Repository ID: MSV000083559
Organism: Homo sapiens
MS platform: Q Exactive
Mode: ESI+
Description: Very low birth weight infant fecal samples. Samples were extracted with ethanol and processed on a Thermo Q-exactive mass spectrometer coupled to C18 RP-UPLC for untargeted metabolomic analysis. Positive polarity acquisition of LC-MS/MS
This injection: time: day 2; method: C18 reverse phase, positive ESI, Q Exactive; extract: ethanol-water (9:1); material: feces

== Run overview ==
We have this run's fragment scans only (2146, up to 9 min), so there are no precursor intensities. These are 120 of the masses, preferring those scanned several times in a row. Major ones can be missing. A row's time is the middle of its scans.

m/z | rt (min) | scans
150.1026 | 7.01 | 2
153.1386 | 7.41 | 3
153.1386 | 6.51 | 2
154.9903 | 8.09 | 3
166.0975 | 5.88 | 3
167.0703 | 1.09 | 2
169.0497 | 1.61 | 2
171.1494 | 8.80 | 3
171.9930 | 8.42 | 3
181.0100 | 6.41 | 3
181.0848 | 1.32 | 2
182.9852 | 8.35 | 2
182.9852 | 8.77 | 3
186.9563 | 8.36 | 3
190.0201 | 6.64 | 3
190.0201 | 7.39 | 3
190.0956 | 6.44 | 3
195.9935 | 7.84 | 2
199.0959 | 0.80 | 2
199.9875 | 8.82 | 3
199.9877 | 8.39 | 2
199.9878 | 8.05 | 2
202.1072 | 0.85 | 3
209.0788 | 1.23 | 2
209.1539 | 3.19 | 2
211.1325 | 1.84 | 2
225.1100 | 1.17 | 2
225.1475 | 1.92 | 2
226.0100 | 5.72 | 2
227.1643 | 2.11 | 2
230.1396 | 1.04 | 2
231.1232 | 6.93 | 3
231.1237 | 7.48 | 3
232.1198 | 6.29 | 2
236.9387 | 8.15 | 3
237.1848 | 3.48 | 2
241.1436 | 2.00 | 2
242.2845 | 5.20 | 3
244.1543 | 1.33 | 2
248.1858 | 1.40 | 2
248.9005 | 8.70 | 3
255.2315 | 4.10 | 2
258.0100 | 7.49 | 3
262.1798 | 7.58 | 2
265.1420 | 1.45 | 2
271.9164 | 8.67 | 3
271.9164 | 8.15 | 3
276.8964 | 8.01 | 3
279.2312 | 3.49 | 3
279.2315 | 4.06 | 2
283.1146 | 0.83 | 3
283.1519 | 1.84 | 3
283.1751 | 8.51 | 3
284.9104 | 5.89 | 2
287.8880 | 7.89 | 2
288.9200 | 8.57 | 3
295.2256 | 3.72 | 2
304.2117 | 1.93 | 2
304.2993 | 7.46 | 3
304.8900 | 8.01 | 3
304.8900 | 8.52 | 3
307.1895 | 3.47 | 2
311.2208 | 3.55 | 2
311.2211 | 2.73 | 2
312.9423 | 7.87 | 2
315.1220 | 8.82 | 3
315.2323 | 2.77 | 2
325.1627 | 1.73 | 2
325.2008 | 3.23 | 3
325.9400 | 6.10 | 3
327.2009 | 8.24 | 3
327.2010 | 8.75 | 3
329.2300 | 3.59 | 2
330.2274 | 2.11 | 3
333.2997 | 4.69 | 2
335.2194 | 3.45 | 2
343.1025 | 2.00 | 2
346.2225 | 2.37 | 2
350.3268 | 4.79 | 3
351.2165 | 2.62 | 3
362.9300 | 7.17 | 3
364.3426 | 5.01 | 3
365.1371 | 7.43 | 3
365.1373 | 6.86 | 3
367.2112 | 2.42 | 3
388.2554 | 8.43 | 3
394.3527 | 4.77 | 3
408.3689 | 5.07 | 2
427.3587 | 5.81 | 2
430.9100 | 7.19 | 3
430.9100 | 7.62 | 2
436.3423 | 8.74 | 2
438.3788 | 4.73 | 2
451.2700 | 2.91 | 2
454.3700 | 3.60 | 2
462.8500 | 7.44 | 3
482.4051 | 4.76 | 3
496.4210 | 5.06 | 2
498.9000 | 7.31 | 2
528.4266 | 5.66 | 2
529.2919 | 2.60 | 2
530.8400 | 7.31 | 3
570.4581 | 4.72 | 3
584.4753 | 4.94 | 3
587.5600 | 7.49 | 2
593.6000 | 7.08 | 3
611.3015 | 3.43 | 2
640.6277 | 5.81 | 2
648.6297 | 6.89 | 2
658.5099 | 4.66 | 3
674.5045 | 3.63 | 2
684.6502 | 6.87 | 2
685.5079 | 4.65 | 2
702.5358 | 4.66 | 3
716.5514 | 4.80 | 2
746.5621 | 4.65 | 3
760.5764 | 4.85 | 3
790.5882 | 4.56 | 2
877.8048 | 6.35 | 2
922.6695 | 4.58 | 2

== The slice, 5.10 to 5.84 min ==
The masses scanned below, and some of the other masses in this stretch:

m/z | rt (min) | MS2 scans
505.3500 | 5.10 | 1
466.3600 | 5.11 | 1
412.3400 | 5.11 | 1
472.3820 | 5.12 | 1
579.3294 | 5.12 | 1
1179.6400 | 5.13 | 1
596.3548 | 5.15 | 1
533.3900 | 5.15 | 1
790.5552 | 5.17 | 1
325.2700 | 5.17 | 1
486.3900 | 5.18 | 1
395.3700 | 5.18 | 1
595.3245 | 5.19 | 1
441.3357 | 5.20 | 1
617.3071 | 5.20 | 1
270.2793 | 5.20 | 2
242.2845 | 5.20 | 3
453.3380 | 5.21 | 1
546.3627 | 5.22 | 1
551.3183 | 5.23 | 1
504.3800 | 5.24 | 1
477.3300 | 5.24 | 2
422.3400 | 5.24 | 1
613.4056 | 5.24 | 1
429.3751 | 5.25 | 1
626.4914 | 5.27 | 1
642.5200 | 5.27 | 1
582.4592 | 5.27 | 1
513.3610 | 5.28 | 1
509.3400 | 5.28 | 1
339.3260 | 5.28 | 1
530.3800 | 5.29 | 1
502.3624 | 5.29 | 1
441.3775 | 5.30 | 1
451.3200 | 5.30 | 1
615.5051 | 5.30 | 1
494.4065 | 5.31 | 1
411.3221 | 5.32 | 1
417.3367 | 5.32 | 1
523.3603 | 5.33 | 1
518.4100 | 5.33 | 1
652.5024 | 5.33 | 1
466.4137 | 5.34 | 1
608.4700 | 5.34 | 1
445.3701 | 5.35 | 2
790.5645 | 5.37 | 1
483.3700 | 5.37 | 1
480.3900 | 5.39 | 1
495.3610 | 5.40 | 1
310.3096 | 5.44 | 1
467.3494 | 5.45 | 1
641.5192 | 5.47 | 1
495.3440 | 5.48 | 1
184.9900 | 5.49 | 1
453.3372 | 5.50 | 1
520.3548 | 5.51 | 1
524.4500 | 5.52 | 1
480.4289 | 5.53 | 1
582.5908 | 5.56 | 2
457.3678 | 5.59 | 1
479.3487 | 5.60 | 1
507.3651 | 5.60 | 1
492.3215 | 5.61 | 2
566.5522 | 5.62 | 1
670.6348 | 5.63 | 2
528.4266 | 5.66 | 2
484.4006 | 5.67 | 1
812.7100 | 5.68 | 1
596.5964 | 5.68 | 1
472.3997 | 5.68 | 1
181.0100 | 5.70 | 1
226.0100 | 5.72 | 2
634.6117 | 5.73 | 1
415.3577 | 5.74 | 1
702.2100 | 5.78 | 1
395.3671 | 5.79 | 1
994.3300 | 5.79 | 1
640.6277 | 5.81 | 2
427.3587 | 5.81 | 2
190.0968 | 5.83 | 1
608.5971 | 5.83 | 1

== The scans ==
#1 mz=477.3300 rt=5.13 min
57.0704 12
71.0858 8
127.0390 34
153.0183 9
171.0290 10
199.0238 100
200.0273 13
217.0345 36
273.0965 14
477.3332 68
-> Low-mass fragments fit 71.0858 C5H11+, 57.0704 C4H9+.

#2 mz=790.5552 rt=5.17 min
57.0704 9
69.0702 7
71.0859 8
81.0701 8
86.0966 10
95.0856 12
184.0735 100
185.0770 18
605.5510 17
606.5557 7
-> Peaks explained: 605.5510 C39H73O4+, 184.0735 C5H15NO4P+, 95.0856 C7H11+, 86.0966 C5H12N+, 81.0701 C6H9+, 57.0704 C4H9+. Ion C42H81NO10P+, likely [M+H]+ of C42H80NO10P; structure open.

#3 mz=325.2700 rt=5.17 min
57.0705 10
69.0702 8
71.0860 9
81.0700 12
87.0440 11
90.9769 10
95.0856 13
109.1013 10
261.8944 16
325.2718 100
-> Ion formula probably C18H38NaO3+. Another ion of the same compound would help confirm this.

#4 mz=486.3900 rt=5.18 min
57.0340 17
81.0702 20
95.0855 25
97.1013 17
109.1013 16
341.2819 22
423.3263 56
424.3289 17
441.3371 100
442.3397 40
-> Low-mass fragments fit 109.1013 C8H13+, 97.1013 C7H13+, 95.0855 C7H11+, 81.0702 C6H9+, 57.0340 C3H5O+.

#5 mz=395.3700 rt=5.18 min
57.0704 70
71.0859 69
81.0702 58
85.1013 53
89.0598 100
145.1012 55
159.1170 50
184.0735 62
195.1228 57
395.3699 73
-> Low-mass fragments fit 145.1012 C11H13+, 89.0598 C4H9O2+, 81.0702 C6H9+, 71.0859 C5H11+, 57.0704 C4H9+.

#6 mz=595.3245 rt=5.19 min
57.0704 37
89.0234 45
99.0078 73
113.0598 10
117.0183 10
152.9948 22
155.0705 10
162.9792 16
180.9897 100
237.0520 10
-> Fragment formulas: 180.9897 C4H6O6P+, 99.0078 C4H3O3+, 89.0234 C3H5O3+, 57.0704 C4H9+. Ion formula probably C28H52O11P+.

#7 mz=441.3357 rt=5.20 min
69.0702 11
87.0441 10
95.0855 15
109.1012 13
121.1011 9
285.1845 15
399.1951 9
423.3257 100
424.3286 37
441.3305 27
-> Precursor loses H2O to 423.3257. Assigned product ions: 423.3257 C29H43O2+, 95.0855 C7H11+. Ion C29H45O3+, likely [M+H]+ of C29H44O3; structure open.

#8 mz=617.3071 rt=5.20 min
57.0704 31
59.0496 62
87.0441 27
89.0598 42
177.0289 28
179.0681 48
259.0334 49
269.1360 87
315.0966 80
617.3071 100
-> Low-mass fragments fit 89.0598 C4H9O2+, 87.0441 C4H7O2+, 59.0496 C3H7O+, 57.0704 C4H9+.

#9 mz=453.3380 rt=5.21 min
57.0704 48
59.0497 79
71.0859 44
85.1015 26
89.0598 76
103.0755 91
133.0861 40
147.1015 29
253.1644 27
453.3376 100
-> Composition C30H45O3+; not identified further. This scan alone may not settle the call.

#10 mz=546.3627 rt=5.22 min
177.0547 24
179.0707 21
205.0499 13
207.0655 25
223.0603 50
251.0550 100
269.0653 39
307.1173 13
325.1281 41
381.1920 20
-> Assigned ions: 269.0653 C12H13O7+, 251.0550 C12H11O6+, 223.0603 C11H11O5+, 207.0655 C11H11O4+, 179.0707 C10H11O3+, 177.0547 C10H9O3+. Ion C28H52NO9+, likely [M+NH4]+ of C28H48O9; structure open.

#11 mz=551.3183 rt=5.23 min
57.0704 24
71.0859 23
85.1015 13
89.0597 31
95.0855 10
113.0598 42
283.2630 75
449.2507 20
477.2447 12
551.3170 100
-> Appears at about the same time as scan 10, and together they fit one molecule, C28H48O9, as [M+NH4]+ there and [M+Na]+ here. So this ion is probably C28H48NaO9+.

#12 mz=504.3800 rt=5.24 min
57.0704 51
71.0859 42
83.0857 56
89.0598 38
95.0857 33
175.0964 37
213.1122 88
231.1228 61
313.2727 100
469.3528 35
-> Low-mass fragments fit 95.0857 C7H11+, 89.0598 C4H9O2+, 83.0857 C6H11+, 71.0859 C5H11+, 57.0704 C4H9+.

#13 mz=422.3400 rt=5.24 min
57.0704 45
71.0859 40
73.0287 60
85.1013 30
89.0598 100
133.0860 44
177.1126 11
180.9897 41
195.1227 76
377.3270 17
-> Low-mass fragments fit 89.0598 C4H9O2+, 85.1013 C6H13+, 73.0287 C3H5O2+, 71.0859 C5H11+, 57.0704 C4H9+.

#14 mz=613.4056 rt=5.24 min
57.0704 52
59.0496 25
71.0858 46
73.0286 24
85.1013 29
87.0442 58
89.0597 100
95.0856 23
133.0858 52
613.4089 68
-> Ion C35H58NaO7+, likely [M+Na]+ of C35H58O7; structure open. Another ion of the same compound would help confirm this.

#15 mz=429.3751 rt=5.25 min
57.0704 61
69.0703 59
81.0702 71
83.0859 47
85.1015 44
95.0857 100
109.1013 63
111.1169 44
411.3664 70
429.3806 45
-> Precursor loses H2O to 411.3664. Low-mass fragments fit 109.1013 C8H13+, 95.0857 C7H11+, 81.0702 C6H9+, 69.0703 C5H9+, 57.0704 C4H9+. Candidate ion formulas, none certain: C26H53O2S+ 0.09.

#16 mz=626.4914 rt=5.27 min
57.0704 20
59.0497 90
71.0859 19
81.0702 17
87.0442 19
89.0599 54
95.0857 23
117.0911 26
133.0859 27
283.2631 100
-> Low-mass fragments fit 95.0857 C7H11+, 89.0599 C4H9O2+, 87.0442 C4H7O2+, 59.0497 C3H7O+, 57.0704 C4H9+.

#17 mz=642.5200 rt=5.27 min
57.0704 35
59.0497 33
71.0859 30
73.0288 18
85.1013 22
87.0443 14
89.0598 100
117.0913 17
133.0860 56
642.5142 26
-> Low-mass fragments fit 89.0598 C4H9O2+, 85.1013 C6H13+, 71.0859 C5H11+, 59.0497 C3H7O+, 57.0704 C4H9+.

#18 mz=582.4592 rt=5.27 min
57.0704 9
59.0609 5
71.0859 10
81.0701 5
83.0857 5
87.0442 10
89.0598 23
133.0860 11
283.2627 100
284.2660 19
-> Peaks explained: 283.2627 C18H35O2+, 133.0860 C6H13O3+, 89.0598 C4H9O2+. Likely CCCCCCCCCCCCCCCC(=O)OCCOCCOCCOCCOCCOCCOCCO or a close isomer (C30H60O9, [M+NH4]+).

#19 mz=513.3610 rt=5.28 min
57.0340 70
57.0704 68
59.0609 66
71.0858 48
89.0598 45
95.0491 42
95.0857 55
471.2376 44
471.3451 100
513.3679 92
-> Low-mass fragments fit 95.0857 C7H11+, 71.0858 C5H11+, 59.0609 C2H7N2+, 57.0704 C4H9+, 57.0340 C3H5O+.

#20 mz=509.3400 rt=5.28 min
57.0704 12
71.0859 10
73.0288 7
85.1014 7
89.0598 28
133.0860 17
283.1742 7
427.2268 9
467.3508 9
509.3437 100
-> Low-mass fragments fit 89.0598 C4H9O2+, 85.1014 C6H13+, 73.0288 C3H5O2+, 71.0859 C5H11+, 57.0704 C4H9+.

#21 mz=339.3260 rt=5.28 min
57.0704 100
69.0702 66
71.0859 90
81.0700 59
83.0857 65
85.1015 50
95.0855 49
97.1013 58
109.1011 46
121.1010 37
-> Fragments: 97.1013 C7H13+, 83.0857 C6H11+, 81.0700 C6H9+, 71.0859 C5H11+, 69.0702 C5H9+, 57.0704 C4H9+. Ion C22H43O2+, likely [M+H-H2O]+ of C22H44O3; structure open.

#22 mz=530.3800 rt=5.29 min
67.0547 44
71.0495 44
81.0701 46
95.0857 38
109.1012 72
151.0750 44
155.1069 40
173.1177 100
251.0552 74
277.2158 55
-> Low-mass fragments fit 173.1177 C9H17O3+, 109.1012 C8H13+, 81.0701 C6H9+, 71.0495 C4H7O+, 67.0547 C5H7+.

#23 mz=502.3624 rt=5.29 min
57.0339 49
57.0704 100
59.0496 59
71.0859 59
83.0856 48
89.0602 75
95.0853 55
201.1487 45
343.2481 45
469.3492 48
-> Low-mass fragments fit 95.0853 C7H11+, 89.0602 C4H9O2+, 71.0859 C5H11+, 59.0496 C3H7O+, 57.0704 C4H9+.

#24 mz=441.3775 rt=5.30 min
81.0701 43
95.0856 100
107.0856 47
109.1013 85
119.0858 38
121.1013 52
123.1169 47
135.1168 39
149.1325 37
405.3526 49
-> Low-mass fragments fit 123.1169 C9H15+, 121.1013 C9H13+, 109.1013 C8H13+, 107.0856 C8H11+, 95.0856 C7H11+. Candidate ion formulas, none certain: C27H53O2S+ 0.25.

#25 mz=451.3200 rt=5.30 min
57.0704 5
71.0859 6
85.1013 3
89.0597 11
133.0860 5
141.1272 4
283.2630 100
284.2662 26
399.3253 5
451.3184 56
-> Low-mass fragments fit 89.0597 C4H9O2+, 71.0859 C5H11+, 57.0704 C4H9+. Candidate ion formulas, none certain: C30H43O3+ 0.47.

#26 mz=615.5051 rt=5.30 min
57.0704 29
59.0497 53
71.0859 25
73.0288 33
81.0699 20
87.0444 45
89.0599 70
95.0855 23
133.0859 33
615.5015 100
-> Low-mass fragments fit 89.0599 C4H9O2+, 87.0444 C4H7O2+, 73.0288 C3H5O2+, 59.0497 C3H7O+, 57.0704 C4H9+.

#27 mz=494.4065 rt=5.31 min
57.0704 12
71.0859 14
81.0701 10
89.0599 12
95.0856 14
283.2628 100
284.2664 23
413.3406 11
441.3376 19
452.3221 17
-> Composition C26H56NO7+; not identified further. This scan alone may not settle the call. Much of the strong signal is not assigned to this ion.

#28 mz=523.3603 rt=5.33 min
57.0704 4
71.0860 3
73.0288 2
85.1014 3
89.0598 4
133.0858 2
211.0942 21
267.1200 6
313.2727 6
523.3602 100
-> Peaks explained: 313.2727 C19H37O3+, 267.1200 C12H20NaO5+, 211.0942 C9H16NaO4+, 85.1014 C6H13+, 71.0860 C5H11+, 57.0704 C4H9+. Ion formula probably C28H52NaO7+.

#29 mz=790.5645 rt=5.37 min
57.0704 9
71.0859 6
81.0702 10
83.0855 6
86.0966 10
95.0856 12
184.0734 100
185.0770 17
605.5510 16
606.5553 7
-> Fragments: 605.5510 C39H73O4+, 184.0734 C5H15NO4P+, 95.0856 C7H11+, 86.0966 C5H12N+. Ion C42H81NO10P+, likely [M+H]+ of C42H80NO10P; structure open.

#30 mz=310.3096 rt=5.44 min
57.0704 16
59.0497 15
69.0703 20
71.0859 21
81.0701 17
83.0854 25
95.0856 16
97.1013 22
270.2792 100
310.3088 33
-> Fragments: 270.2792 C17H36NO+, 97.1013 C7H13+, 83.0854 C6H11+. Ion C20H40NO+, likely [M+H]+ of C20H39NO; structure open.

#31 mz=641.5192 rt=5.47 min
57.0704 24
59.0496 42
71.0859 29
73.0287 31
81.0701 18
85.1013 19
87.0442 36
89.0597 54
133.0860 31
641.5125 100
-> Low-mass fragments fit 89.0597 C4H9O2+, 87.0442 C4H7O2+, 73.0287 C3H5O2+, 71.0859 C5H11+, 59.0496 C3H7O+.

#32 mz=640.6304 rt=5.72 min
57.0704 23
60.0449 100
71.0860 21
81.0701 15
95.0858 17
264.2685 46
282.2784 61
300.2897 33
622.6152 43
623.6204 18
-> Low-mass fragments fit 95.0858 C7H11+, 81.0701 C6H9+, 71.0860 C5H11+, 60.0449 C2H6NO+, 57.0704 C4H9+.

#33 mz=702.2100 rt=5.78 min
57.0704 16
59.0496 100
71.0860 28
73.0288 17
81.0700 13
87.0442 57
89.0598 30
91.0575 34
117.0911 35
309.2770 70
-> Reads as siloxane background ion. This scan alone may not settle the call.

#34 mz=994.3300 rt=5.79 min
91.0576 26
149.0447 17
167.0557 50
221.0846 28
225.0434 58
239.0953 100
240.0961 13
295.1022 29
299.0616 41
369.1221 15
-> Reads as siloxane background ion.

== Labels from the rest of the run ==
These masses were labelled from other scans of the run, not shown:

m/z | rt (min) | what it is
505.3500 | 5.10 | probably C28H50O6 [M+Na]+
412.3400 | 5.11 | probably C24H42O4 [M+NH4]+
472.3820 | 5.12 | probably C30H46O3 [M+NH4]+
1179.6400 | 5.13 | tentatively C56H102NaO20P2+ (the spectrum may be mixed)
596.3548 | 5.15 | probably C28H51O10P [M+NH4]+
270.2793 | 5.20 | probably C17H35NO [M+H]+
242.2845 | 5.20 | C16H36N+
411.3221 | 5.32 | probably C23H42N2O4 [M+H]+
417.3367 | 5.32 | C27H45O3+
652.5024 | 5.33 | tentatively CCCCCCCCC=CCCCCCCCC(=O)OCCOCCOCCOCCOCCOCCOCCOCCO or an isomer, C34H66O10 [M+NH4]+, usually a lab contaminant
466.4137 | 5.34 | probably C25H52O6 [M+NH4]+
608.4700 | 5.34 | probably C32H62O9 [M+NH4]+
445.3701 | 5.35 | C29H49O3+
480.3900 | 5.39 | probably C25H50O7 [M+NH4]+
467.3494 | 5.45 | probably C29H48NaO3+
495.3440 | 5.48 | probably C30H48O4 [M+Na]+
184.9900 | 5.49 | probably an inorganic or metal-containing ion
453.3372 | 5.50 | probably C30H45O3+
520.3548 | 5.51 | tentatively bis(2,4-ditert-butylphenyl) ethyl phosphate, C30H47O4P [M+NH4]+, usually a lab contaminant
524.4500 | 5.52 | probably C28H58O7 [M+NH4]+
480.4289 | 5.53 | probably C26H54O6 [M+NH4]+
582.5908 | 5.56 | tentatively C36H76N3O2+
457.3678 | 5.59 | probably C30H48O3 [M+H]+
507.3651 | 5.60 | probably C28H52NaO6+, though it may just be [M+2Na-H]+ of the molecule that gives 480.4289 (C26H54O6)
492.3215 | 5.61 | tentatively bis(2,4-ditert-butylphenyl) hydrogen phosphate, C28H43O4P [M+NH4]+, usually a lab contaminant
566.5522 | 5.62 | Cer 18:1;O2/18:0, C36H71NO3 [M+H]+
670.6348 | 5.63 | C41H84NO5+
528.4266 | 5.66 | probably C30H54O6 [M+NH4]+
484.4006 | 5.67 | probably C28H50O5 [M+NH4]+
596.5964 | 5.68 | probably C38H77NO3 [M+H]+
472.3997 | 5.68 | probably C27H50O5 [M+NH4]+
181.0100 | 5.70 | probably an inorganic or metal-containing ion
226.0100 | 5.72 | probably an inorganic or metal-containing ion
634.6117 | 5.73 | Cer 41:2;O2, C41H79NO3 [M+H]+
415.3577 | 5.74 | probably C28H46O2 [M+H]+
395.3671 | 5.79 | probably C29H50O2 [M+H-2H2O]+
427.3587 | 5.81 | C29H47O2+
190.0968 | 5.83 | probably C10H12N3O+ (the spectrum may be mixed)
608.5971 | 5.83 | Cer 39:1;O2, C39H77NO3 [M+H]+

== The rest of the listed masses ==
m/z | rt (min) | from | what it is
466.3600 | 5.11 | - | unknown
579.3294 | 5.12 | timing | probably [M+H]+ of the molecule that gives 596.3548 (C28H51O10P)
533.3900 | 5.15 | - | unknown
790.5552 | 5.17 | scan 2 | probably C42H80NO10P [M+H]+
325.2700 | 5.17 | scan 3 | tentatively C18H38NaO3+
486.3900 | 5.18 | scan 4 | unknown
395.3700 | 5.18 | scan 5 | unknown
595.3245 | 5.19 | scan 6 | tentatively C28H52O11P+
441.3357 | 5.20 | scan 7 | probably C29H44O3 [M+H]+
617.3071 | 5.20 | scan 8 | unknown
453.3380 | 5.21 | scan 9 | probably C30H45O3+
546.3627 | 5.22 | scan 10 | probably C28H48O9 [M+NH4]+
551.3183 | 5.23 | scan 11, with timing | probably [M+Na]+ of the molecule that gives 546.3627 (C28H48O9)
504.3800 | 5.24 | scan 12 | unknown
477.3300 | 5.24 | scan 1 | unknown
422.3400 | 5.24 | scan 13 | unknown
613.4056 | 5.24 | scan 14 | probably C35H58O7 [M+Na]+
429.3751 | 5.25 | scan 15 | unknown
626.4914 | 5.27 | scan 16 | unknown
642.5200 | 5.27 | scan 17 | unknown
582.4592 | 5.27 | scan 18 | likely CCCCCCCCCCCCCCCC(=O)OCCOCCOCCOCCOCCOCCOCCO or an isomer, C30H60O9 [M+NH4]+, usually a lab contaminant
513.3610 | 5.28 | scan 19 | unknown
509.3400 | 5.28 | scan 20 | unknown
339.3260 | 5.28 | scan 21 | probably C22H44O3 [M+H-H2O]+
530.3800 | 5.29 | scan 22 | unknown
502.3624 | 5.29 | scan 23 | unknown
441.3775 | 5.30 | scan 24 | unknown
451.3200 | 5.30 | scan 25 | unknown
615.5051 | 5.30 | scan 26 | unknown
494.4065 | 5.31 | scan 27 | probably C26H56NO7+ (the spectrum may be mixed)
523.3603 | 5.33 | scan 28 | tentatively C28H52NaO7+
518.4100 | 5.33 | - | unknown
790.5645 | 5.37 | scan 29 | probably C42H80NO10P [M+H]+
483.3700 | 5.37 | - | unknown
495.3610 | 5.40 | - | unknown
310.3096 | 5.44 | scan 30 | probably C20H39NO [M+H]+
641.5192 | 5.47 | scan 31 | unknown
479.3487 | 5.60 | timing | probably [M+Na]+ of the molecule that gives 457.3678 (C30H48O3)
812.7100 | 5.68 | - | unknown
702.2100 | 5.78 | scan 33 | probably a siloxane background ion
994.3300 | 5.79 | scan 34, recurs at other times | probably a siloxane background ion (perhaps background, or a peak's tail)
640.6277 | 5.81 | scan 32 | unknown

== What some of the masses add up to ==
- At 5.15 min, 2 masses probably come from one molecule, C28H51O10P: 596.3548 [M+NH4]+ and 579.3294 [M+H]+.
- At 5.22 min, 2 masses probably come from one molecule, C28H48O9: 546.3627 [M+NH4]+ and 551.3183 [M+Na]+.
- At 5.59 min, 2 masses probably come from one molecule, C30H48O3: 457.3678 [M+H]+ and 479.3487 [M+Na]+.